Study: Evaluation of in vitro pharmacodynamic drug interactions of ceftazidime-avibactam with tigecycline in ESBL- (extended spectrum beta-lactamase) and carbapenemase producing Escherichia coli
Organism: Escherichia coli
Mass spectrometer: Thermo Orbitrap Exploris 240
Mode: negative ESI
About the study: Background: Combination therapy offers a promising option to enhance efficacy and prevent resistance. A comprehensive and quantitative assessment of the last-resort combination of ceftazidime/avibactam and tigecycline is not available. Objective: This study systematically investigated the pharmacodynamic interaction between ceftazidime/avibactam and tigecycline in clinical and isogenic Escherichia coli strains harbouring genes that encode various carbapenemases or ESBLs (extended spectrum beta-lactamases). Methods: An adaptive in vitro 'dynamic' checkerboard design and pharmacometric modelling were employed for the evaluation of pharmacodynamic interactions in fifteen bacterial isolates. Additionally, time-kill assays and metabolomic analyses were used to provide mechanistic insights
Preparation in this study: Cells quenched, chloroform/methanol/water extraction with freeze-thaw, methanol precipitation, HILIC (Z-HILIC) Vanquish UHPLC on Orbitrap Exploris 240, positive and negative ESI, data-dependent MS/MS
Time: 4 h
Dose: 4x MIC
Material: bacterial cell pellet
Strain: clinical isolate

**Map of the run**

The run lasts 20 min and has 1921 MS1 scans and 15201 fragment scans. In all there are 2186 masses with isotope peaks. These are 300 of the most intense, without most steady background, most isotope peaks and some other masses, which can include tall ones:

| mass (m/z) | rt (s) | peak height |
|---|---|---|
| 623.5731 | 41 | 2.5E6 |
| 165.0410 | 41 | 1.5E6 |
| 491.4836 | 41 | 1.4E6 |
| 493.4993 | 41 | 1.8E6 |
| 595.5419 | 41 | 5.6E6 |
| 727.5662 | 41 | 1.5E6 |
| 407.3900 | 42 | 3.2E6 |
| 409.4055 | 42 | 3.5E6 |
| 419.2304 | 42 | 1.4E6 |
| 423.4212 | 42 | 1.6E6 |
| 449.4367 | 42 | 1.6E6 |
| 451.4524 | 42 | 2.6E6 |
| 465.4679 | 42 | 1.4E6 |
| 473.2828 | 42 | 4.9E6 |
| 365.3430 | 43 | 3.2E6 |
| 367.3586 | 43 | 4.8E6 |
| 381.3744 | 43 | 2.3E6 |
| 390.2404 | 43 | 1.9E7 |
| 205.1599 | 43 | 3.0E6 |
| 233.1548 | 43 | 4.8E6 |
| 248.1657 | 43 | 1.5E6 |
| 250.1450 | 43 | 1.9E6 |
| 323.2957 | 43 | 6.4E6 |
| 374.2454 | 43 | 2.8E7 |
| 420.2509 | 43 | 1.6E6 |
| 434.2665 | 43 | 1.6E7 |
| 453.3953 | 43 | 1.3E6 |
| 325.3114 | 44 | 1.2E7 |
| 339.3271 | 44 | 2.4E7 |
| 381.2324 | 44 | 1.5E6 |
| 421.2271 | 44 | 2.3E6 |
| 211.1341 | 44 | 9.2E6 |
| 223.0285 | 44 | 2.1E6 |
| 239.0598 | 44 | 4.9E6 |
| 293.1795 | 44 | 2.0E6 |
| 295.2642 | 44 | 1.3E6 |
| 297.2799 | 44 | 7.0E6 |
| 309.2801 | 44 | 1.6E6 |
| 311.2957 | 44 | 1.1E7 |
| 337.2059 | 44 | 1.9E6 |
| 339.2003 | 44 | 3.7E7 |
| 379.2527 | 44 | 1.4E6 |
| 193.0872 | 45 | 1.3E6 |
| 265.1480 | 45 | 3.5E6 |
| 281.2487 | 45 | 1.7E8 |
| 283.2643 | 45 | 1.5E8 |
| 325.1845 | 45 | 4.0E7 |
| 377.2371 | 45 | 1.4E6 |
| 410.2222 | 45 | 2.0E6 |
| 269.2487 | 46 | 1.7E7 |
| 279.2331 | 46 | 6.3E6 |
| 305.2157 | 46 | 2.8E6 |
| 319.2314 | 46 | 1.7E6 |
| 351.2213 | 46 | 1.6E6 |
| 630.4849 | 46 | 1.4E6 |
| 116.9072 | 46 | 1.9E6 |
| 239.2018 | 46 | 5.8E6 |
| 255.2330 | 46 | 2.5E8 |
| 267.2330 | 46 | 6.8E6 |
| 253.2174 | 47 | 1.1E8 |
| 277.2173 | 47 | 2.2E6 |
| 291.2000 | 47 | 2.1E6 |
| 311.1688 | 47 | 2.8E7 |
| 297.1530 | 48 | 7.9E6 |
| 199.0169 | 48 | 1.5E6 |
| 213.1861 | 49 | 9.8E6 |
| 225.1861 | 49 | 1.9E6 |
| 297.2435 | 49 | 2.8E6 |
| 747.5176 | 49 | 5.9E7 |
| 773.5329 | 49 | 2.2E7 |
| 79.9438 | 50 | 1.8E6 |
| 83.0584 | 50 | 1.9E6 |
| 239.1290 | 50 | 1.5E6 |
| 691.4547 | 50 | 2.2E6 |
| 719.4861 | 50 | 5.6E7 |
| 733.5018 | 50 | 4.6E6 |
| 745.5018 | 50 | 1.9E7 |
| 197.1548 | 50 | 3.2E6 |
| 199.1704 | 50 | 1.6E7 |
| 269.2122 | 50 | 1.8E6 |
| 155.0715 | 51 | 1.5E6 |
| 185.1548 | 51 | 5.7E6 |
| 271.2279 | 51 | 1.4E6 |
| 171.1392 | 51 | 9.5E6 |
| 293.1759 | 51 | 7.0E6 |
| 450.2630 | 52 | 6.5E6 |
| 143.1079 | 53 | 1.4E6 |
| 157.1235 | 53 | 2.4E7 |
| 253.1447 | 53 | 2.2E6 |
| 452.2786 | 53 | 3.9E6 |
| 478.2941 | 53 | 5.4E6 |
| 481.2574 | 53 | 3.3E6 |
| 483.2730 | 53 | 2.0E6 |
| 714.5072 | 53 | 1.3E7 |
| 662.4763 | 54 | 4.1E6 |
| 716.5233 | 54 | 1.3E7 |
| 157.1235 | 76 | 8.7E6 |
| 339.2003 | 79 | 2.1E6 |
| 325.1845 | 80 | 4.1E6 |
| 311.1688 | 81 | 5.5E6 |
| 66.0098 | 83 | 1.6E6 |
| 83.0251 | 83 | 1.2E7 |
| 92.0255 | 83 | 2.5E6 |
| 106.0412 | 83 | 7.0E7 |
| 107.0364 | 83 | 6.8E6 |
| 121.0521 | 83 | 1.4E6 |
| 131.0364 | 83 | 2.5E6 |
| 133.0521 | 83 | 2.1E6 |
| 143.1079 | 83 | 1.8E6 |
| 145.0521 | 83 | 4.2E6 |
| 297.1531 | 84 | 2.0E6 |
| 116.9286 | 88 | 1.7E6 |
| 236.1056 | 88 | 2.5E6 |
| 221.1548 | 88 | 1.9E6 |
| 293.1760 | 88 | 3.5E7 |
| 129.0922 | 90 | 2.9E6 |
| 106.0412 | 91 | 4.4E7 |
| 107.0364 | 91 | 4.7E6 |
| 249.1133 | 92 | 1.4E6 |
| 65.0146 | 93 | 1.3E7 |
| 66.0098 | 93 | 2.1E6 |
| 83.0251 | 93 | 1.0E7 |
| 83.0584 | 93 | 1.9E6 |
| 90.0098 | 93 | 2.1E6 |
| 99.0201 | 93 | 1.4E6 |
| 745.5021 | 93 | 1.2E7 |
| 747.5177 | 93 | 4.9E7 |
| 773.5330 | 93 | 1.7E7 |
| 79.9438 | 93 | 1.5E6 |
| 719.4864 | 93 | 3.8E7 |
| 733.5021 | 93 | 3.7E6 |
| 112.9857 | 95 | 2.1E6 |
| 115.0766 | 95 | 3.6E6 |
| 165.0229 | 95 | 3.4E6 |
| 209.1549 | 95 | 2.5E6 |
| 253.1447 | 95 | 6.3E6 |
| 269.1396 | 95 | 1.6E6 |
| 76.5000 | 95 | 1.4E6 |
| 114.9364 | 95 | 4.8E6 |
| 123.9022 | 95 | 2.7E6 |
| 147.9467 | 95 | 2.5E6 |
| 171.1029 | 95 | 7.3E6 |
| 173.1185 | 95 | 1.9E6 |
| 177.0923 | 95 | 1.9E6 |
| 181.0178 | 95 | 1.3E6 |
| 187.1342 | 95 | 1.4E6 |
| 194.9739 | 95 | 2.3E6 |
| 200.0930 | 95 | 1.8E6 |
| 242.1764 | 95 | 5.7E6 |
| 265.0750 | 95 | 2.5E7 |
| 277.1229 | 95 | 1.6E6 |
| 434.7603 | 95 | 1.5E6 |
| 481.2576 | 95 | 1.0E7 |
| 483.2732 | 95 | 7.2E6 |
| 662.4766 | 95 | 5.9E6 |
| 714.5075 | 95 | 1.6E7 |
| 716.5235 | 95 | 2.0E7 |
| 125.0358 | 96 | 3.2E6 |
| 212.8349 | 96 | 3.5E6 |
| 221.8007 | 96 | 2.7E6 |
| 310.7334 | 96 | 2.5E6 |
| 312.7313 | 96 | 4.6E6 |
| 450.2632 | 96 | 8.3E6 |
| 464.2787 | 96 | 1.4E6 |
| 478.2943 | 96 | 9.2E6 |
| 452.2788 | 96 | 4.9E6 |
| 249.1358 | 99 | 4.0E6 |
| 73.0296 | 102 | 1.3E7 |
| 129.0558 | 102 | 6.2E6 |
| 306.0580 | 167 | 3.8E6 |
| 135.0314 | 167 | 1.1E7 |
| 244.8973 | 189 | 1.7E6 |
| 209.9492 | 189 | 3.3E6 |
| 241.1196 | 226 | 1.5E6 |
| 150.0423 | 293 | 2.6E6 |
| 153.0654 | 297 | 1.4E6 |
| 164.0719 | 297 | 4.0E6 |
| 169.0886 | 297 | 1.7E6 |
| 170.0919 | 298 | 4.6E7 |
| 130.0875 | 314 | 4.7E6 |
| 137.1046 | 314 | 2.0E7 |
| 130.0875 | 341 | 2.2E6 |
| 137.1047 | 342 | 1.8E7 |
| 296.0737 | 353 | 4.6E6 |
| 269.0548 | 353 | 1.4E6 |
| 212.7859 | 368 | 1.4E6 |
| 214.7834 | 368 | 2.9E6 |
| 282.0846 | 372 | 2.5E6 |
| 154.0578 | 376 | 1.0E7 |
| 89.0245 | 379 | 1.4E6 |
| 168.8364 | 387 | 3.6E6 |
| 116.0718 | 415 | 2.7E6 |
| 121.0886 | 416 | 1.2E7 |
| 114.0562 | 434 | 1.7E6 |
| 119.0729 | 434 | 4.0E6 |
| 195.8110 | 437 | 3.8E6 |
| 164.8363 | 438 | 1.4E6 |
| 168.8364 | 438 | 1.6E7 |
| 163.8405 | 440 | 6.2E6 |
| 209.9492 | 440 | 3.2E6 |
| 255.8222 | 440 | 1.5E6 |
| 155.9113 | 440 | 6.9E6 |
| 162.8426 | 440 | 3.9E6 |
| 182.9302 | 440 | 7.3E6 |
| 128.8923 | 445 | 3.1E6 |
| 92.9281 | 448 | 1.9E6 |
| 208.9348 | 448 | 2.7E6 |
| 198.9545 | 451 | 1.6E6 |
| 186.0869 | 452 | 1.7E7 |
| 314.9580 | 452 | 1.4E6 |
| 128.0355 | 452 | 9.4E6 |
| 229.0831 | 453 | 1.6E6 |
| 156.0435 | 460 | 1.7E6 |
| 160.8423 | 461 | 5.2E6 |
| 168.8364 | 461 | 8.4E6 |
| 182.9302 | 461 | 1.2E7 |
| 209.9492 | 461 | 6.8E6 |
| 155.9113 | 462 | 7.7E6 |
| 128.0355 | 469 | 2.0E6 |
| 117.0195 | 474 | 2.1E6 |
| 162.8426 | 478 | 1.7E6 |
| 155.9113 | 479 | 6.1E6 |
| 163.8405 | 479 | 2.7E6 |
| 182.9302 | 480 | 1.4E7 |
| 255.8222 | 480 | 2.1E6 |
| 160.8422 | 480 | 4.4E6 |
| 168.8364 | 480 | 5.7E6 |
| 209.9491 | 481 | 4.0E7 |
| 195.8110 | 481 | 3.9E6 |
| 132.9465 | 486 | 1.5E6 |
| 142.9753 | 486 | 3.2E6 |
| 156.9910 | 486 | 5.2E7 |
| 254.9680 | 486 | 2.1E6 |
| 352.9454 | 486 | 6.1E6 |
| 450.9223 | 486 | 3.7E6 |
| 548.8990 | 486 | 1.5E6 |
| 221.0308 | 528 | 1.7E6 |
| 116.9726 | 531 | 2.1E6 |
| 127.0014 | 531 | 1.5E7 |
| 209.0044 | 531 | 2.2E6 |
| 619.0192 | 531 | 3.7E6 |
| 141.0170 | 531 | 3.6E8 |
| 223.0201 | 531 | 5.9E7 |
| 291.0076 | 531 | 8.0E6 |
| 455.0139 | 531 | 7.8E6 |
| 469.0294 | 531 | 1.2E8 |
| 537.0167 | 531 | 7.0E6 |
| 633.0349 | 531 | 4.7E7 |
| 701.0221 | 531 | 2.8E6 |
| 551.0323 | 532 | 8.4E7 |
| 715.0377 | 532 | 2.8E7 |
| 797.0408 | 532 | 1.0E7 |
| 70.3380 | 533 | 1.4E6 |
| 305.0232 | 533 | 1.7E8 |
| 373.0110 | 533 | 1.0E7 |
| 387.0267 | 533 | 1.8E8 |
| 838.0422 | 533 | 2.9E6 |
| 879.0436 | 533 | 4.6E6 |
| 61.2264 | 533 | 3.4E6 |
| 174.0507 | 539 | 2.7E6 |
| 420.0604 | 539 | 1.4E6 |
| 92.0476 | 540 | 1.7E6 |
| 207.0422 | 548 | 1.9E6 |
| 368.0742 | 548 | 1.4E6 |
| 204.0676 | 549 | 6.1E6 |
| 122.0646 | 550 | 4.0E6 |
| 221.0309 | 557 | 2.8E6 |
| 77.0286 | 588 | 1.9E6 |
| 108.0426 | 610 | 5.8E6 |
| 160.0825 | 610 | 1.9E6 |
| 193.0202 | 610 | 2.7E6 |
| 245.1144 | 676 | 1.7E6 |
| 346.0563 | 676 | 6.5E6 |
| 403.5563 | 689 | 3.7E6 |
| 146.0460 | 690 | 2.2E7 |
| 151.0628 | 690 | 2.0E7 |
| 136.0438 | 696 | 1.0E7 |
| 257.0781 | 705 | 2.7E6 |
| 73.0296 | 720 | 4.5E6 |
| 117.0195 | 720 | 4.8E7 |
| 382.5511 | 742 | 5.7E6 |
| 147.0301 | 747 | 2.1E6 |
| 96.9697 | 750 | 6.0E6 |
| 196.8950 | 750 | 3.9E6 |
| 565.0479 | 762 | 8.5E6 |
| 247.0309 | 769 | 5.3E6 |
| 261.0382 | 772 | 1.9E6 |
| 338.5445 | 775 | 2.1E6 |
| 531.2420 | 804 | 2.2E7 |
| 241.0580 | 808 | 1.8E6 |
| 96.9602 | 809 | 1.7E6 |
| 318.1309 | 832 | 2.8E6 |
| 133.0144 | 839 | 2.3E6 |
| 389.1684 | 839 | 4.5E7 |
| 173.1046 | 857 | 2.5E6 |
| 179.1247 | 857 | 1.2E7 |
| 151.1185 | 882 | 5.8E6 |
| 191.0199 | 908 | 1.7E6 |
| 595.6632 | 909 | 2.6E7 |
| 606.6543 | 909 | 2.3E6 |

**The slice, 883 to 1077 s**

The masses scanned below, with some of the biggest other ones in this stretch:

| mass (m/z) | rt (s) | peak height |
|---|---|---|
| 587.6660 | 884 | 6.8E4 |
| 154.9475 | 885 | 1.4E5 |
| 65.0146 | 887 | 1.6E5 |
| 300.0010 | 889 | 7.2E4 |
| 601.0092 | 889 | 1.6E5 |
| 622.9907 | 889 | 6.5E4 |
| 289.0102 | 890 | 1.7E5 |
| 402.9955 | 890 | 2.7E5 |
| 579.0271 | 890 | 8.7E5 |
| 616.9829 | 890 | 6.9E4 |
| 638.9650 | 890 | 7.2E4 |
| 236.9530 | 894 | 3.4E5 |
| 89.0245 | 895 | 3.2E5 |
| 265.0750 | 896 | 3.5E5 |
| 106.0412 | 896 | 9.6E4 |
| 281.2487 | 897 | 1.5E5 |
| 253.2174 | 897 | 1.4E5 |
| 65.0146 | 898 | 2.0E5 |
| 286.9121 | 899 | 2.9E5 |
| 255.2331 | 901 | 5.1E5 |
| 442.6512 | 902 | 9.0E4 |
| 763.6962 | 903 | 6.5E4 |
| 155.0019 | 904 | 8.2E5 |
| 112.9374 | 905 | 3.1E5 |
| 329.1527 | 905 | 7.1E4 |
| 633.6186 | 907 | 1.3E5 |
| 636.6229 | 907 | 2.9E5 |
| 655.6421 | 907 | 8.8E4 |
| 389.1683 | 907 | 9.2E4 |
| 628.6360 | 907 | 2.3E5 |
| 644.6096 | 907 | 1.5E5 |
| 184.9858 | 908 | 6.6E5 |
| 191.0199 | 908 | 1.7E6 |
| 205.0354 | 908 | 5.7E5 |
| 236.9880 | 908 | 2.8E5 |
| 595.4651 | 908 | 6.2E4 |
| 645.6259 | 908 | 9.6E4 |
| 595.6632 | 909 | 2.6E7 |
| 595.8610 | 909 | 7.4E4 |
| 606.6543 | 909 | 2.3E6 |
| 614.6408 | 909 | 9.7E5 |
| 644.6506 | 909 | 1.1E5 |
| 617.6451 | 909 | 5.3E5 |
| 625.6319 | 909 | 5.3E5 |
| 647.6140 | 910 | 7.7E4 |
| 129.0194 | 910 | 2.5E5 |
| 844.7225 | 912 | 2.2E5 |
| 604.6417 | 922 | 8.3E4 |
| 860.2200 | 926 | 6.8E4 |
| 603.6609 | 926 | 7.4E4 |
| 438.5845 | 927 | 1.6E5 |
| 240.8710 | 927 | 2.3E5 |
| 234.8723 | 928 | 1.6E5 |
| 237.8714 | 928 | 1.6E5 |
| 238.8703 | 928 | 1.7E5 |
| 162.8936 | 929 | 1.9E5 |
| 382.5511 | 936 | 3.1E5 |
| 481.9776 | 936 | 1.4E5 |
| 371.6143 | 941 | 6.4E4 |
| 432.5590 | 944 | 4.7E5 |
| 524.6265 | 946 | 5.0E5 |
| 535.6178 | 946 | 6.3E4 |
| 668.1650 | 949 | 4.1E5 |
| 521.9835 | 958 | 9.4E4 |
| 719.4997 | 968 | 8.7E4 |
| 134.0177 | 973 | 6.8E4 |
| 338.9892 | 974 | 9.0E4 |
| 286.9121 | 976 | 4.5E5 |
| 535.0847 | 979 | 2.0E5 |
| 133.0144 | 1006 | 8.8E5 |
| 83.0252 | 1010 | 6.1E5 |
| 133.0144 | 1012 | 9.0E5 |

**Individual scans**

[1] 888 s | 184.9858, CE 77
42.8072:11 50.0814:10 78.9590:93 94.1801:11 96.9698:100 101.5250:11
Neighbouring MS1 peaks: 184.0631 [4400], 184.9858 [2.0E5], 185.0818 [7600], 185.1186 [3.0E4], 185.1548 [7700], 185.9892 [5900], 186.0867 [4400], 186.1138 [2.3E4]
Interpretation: [M-H]- of C3H7O7P; best candidate, uncertain: 3-phosphoglyceric acid, O=C(O)C(O)COP(=O)(O)O.
Candidates for C3H7O7P [M-H]-, with the chance of each:
- 3-phosphoglyceric acid, O=C(O)C(O)COP(=O)(O)O (0.59)
- 2-phosphoglyceric acid, O=C(O)C(CO)OP(=O)(O)O (0.22)
- phosphono 2,3-dihydroxypropanoate, O=C(OP(=O)(O)O)C(O)CO (0.03)
- other (0.16)
Fragment ions:
- m/z 78.9590 O3P- (C3H6O4 lost)
- m/z 96.9698 H2O4P- (C3H4O3 lost)

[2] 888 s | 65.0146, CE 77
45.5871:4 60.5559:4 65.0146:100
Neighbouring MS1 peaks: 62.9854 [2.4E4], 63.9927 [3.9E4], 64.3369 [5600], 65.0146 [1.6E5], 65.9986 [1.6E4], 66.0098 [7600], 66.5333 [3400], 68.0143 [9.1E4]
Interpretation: The ion is C3HN2-. This scan alone may not settle the call.

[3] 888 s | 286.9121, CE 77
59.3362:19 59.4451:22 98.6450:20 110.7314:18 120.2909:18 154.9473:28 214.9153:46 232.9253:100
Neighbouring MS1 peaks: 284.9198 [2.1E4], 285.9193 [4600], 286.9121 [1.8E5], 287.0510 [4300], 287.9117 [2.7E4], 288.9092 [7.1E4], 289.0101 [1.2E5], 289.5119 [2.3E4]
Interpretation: Reads as inorganic or metal-containing ion. This scan alone may not settle the call.

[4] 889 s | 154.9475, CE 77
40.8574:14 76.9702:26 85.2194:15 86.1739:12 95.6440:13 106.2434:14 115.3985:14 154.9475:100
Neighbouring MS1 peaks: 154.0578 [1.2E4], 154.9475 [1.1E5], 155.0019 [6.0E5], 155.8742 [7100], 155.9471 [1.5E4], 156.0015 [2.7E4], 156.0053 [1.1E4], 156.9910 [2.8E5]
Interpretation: Tentative composition C2H3O4S2-. This scan alone may not settle the call. The spectrum may be mixed.

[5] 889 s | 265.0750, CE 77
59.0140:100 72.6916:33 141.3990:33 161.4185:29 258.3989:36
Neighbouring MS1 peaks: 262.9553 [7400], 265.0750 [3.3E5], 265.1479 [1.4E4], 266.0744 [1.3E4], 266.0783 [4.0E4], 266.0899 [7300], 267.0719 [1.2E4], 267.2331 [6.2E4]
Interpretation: The ion is C10H17O6S-. This scan alone may not settle the call. Much of the strong signal is not assigned to this ion.

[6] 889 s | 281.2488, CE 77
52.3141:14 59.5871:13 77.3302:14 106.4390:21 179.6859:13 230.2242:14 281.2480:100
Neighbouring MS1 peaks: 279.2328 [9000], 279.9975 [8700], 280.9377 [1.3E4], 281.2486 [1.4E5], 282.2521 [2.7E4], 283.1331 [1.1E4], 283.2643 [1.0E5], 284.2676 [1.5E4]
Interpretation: Tentative composition C18H33O2-. This scan alone may not settle the call.

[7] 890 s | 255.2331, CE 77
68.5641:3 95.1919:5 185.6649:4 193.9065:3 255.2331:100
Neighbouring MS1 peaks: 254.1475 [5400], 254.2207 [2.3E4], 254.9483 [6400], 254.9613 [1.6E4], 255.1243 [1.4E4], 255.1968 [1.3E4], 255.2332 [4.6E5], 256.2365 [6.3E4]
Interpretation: The ion is C16H31O2-. This scan alone may not settle the call.

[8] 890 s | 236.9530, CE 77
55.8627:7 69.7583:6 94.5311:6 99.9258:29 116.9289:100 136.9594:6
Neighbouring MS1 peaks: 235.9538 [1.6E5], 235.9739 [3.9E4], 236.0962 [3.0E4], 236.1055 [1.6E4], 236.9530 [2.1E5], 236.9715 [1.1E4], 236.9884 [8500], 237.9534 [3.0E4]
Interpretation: Reads as inorganic or metal-containing ion. This scan alone may not settle the call.

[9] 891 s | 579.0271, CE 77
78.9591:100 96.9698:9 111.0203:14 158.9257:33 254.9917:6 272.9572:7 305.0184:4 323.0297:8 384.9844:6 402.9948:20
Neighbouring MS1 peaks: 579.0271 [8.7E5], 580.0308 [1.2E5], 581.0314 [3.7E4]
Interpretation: [M-H]- of Uridine 5'-diphosphoglucuronic acid (C15H22N2O18P2); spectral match. O=C(O)C1OC(OP(=O)(O)OP(=O)(O)OCC2OC(n3ccc(O)nc3=O)C(O)C2O)C(O)C(O)C1O Regioisomers cannot be ruled out by MS2. (Pyrimidine nucleotides).
Fragment ions:
- m/z 78.9591 O3P-
- m/z 96.9698 H2O4P-
- m/z 111.0203 C4H3N2O2-
- m/z 254.9917 C6H8O9P-
- m/z 272.9572 C5H7O9P2-
- m/z 305.0184 C9H10N2O8P-
- m/z 384.9844 C9H11N2O11P2- (C6H10O7 lost)
- m/z 402.9948 C9H13N2O12P2- (C6H8O6 lost)

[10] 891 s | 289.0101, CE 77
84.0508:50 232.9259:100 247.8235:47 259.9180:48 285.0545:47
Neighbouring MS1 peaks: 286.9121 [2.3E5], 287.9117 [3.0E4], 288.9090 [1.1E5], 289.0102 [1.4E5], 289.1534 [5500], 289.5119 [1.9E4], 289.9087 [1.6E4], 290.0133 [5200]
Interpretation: Reads as inorganic or metal-containing ion.

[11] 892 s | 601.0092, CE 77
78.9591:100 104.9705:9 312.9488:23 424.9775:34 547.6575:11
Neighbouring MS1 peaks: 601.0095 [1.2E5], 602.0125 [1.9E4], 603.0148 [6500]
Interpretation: Comes out with scan 9, and the two masses fit one molecule, C15H22N2O18P2, as [M-H]- there and [M+Na-2H]- here. Likely Uridine 5'-diphosphoglucuronic acid, O=C(O)C1OC(OP(=O)(O)OP(=O)(O)OCC2OC(n3ccc(=O)[nH]c3=O)C(O)C2O)C(O)C(O)C1O or a close isomer (C15H22N2O18P2, [M+Na-2H]-). Likely class: Pyrimidine nucleotides. Another ion of the same compound would help confirm this.
Fragment ions:
- m/z 78.9591 O3P-
- m/z 424.9775 C9H12N2NaO12P2- (C6H8O6 lost)

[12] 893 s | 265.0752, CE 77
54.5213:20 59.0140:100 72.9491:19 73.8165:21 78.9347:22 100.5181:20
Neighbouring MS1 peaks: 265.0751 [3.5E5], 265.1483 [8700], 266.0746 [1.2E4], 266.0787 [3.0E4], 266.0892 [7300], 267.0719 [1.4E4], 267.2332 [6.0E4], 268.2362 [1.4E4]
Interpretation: Tentative composition C10H17O6S-. Much of the strong signal is not assigned to this ion.

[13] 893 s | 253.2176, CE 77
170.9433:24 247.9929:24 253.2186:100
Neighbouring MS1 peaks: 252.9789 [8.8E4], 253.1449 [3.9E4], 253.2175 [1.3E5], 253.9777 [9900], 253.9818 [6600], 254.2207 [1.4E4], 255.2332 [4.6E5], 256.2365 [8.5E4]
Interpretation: The ion is C16H29O2-. This scan alone may not settle the call. The spectrum may be mixed.

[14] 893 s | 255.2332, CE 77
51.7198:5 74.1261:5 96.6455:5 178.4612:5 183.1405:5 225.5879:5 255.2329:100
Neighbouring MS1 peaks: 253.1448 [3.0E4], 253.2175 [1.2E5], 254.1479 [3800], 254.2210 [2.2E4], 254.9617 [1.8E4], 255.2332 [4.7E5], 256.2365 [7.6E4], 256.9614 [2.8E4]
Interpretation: Tentative composition C16H31O2-. This scan alone may not settle the call.

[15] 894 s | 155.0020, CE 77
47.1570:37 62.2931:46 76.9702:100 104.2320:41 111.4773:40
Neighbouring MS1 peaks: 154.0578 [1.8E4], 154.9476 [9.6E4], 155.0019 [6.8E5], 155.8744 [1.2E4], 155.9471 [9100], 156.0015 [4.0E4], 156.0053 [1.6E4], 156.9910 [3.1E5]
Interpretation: Tentative composition C3H7O5S-. This scan alone may not settle the call.

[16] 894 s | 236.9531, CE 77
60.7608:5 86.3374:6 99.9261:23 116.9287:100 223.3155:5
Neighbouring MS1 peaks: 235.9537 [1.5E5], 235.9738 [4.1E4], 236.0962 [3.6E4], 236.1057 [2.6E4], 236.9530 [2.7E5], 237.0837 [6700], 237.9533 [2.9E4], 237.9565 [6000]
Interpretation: Reads as inorganic or metal-containing ion. This scan alone may not settle the call.

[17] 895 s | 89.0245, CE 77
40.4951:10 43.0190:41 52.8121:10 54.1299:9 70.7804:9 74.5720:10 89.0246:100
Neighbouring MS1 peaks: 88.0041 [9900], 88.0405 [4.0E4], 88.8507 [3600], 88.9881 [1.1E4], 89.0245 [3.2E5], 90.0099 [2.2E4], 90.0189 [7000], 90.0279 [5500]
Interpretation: The ion is C3H5O3-. This scan alone may not settle the call.

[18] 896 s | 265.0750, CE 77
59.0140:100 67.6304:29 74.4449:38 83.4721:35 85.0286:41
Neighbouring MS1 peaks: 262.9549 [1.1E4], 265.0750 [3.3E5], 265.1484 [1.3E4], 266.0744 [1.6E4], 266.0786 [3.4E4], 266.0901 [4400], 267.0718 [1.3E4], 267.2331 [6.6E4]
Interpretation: Tentative composition C10H17O6S-. This scan alone may not settle the call.
Fragment ions:
- m/z 59.0140 C2H3O2-
- m/z 85.0286 C4H5O2- (C6H12O4S lost)

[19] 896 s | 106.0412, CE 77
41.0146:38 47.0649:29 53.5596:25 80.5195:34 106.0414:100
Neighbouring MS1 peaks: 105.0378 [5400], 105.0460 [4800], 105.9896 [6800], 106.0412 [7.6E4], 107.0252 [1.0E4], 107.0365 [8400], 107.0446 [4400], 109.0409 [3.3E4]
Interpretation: The ion is C5H4N3-. This scan alone may not settle the call.

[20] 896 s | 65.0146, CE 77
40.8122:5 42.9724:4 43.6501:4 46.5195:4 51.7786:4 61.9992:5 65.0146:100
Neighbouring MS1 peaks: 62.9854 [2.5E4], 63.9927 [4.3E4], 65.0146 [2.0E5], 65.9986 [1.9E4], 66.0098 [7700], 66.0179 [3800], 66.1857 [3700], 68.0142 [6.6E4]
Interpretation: Tentative composition C3HN2-. This scan alone may not settle the call.

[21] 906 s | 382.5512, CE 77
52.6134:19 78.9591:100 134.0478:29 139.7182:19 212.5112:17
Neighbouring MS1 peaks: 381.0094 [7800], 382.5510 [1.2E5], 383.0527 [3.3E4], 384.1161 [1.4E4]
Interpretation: Reads as inorganic or metal-containing ion.

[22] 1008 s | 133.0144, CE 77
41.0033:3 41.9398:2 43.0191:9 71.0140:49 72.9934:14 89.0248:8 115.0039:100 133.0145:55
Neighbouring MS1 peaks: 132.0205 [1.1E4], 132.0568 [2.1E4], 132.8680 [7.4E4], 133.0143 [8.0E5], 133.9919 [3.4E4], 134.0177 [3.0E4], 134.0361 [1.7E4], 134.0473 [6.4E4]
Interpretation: Malic acid, C4H6O5, [M-H]-, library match (level 2). SMILES O=C(O)CC(O)C(=O)O Regioisomers cannot be ruled out by MS2. (Organic acids and derivatives / Hydroxy acids and derivatives).
Fragment ions:
- m/z 41.0033 C2HO- (C2H4O4 lost)
- m/z 43.0191 C2H3O- (C2H2O4 lost)
- m/z 71.0140 C3H3O2- (CH2O3 lost)
- m/z 72.9934 C2HO3- (C2H4O2 lost)
- m/z 89.0248 C3H5O3- (CO2 lost)
- m/z 115.0039 C4H3O4- (H2O lost)
- m/z 133.0145 C4H5O5- (precursor)

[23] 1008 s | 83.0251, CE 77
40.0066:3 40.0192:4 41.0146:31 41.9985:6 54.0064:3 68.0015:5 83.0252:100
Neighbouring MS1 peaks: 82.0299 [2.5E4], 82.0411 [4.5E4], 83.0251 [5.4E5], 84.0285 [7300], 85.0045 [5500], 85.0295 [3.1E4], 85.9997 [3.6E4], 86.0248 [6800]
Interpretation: Likely formula C3H4N2O ([M-H]-, ion C3H3N2O-).
Candidates for C3H4N2O [M-H]-, with the chance of each:
- N-cyanoacetamide, CC(=O)NC#N (0.31)
- other (0.69)
Fragment ions:
- m/z 40.0192 C2H2N- (HNCO lost)
- m/z 41.9985 CNO- (C2H3N lost)
- m/z 68.0015 C2N2O-•
- m/z 83.0252 C3H3N2O- (precursor)

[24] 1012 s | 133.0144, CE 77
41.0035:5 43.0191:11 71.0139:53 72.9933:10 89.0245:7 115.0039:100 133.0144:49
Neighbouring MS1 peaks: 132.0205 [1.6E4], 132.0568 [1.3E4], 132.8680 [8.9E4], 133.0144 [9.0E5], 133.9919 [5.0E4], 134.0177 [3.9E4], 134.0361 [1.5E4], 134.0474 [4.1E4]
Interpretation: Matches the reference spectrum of Malic acid. Formula C4H6O5, ion [M-H]-, structure O=C(O)CC(O)C(=O)O. Belongs to Organic acids and derivatives / Hydroxy acids and derivatives.
Fragment ions:
- m/z 41.0035 C2HO- (C2H4O4 lost)
- m/z 43.0191 C2H3O- (C2H2O4 lost)
- m/z 71.0139 C3H3O2- (CH2O3 lost)
- m/z 72.9933 C2HO3- (C2H4O2 lost)
- m/z 89.0245 C3H5O3- (CO2 lost)
- m/z 115.0039 C4H3O4- (H2O lost)
- m/z 133.0144 C4H5O5- (precursor)

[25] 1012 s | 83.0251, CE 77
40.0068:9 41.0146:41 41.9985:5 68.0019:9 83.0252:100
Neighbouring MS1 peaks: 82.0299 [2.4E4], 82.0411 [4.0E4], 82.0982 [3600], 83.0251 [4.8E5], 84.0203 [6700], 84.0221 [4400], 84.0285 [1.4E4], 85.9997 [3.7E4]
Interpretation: Likely formula C3H4N2O ([M-H]-, ion C3H3N2O-).
Candidates for C3H4N2O [M-H]-, with the chance of each:
- N-cyanoacetamide, CC(=O)NC#N (0.43)
- other (0.57)
Fragment ions:
- m/z 41.9985 CNO- (C2H3N lost)
- m/z 68.0019 C2N2O-•
- m/z 83.0252 C3H3N2O- (precursor)

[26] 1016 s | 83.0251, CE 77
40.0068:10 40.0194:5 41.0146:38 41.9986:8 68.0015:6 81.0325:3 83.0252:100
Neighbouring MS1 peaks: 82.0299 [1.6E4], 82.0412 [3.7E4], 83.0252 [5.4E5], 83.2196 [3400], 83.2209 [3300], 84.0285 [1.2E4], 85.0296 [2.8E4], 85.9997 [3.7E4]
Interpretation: Likely formula C3H4N2O ([M-H]-, ion C3H3N2O-).
Candidates for C3H4N2O [M-H]-, with the chance of each:
- N-cyanoacetamide, CC(=O)NC#N (0.31)
- other (0.69)
Fragment ions:
- m/z 40.0194 C2H2N- (HNCO lost)
- m/z 41.9986 CNO- (C2H3N lost)
- m/z 68.0015 C2N2O-•
- m/z 83.0252 C3H3N2O- (precursor)

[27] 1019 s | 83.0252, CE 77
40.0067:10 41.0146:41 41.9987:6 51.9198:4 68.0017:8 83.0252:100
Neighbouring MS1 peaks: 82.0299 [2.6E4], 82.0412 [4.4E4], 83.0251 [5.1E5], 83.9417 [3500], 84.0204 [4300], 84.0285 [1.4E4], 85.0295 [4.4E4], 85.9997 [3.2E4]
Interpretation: Likely formula C3H4N2O ([M-H]-, ion C3H3N2O-).
Candidates for C3H4N2O [M-H]-, with the chance of each:
- N-cyanoacetamide, CC(=O)NC#N (0.43)
- other (0.57)
Fragment ions:
- m/z 41.9987 CNO- (C2H3N lost)
- m/z 68.0017 C2N2O-•
- m/z 83.0252 C3H3N2O- (precursor)

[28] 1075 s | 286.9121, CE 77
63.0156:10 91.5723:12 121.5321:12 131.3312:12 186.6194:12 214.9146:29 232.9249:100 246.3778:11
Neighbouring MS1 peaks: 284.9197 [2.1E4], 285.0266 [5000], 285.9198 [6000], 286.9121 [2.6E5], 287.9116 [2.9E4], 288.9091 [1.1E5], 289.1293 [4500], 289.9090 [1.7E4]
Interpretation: Reads as inorganic or metal-containing ion. This scan alone may not settle the call.

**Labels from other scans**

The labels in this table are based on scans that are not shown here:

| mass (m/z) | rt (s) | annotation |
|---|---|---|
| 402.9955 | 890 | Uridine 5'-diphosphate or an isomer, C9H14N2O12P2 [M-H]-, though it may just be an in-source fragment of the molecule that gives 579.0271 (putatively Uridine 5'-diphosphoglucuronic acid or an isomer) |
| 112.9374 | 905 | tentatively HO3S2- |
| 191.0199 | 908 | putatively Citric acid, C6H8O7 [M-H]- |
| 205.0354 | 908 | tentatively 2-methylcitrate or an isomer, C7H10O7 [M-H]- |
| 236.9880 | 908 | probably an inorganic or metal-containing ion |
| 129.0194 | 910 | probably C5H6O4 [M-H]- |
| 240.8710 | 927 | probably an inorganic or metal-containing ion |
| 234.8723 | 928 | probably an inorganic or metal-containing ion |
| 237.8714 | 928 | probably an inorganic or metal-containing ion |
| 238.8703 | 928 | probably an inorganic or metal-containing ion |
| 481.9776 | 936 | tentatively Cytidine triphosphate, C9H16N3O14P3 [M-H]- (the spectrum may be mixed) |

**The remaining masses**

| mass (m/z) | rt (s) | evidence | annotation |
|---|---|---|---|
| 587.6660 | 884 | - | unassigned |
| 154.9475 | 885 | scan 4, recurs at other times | tentatively C2H3O4S2- (the spectrum may be mixed) (perhaps background, or a peak's tail) |
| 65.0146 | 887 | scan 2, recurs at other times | probably C3HN2- (perhaps background, or a peak's tail) |
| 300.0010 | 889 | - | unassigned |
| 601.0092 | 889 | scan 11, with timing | probably [M+Na-2H]- of the molecule that gives 579.0271 (putatively Uridine 5'-diphosphoglucuronic acid or an isomer) |
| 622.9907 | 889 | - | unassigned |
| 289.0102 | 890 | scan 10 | probably an inorganic or metal-containing ion |
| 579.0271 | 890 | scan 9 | putatively Uridine 5'-diphosphoglucuronic acid or an isomer, C15H22N2O18P2 [M-H]- |
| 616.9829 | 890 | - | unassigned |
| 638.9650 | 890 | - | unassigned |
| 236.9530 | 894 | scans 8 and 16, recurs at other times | probably an inorganic or metal-containing ion (perhaps background, or a peak's tail) |
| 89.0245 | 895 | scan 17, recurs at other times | probably C3H5O3- (perhaps background, or a peak's tail) |
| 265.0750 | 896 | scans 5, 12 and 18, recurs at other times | probably C10H17O6S- (the spectrum may be mixed) (perhaps background, or a peak's tail) |
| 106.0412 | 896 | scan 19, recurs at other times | probably C5H4N3- (perhaps background, or a peak's tail) |
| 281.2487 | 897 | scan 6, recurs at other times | tentatively C18H33O2- (perhaps background, or a peak's tail) |
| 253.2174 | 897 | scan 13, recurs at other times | probably C16H29O2- (the spectrum may be mixed) (perhaps background, or a peak's tail) |
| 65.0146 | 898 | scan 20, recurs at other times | tentatively C3HN2- (perhaps background, or a peak's tail) |
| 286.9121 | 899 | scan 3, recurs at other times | probably an inorganic or metal-containing ion (perhaps background, or a peak's tail) |
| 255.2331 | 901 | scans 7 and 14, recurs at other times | probably C16H31O2- (perhaps background, or a peak's tail) |
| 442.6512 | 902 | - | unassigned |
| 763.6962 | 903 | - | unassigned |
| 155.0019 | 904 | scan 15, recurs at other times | tentatively C3H7O5S- (perhaps background, or a peak's tail) |
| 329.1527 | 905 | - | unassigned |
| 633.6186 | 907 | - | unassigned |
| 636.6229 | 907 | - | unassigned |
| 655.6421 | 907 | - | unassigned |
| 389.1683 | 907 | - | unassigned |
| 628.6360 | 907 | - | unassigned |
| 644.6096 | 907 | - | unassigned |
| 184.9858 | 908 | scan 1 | tentatively 3-phosphoglyceric acid, C3H7O7P [M-H]- |
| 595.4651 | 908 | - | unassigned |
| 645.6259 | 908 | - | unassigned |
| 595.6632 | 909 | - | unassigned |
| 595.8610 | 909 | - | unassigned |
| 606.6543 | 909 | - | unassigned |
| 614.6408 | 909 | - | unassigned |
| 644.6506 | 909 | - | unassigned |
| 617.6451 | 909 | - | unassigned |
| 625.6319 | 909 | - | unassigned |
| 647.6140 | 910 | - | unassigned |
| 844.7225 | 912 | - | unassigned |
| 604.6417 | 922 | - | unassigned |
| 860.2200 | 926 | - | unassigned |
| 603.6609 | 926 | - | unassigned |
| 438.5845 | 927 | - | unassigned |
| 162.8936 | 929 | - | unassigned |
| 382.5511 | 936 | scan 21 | probably an inorganic or metal-containing ion |
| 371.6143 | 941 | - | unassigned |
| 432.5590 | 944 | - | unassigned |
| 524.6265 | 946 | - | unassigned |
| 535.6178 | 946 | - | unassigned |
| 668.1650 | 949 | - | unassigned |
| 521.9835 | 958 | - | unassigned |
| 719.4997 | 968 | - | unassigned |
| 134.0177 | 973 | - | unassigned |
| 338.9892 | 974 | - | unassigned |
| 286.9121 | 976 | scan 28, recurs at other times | probably an inorganic or metal-containing ion (perhaps background, or a peak's tail) |
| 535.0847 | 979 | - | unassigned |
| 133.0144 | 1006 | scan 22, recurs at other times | putatively Malic acid, C4H6O5 [M-H]- (perhaps background, or a peak's tail) |
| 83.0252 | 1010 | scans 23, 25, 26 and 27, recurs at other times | probably C3H4N2O [M-H]- (perhaps background, or a peak's tail) |
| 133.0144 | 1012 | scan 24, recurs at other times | putatively Malic acid, C4H6O5 [M-H]- (perhaps background, or a peak's tail) |

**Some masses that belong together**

- At 890 s, 2 masses probably come from one molecule, putatively Uridine 5'-diphosphoglucuronic acid or an isomer (C15H22N2O18P2): 579.0271 [M-H]- and 601.0092 [M+Na-2H]-.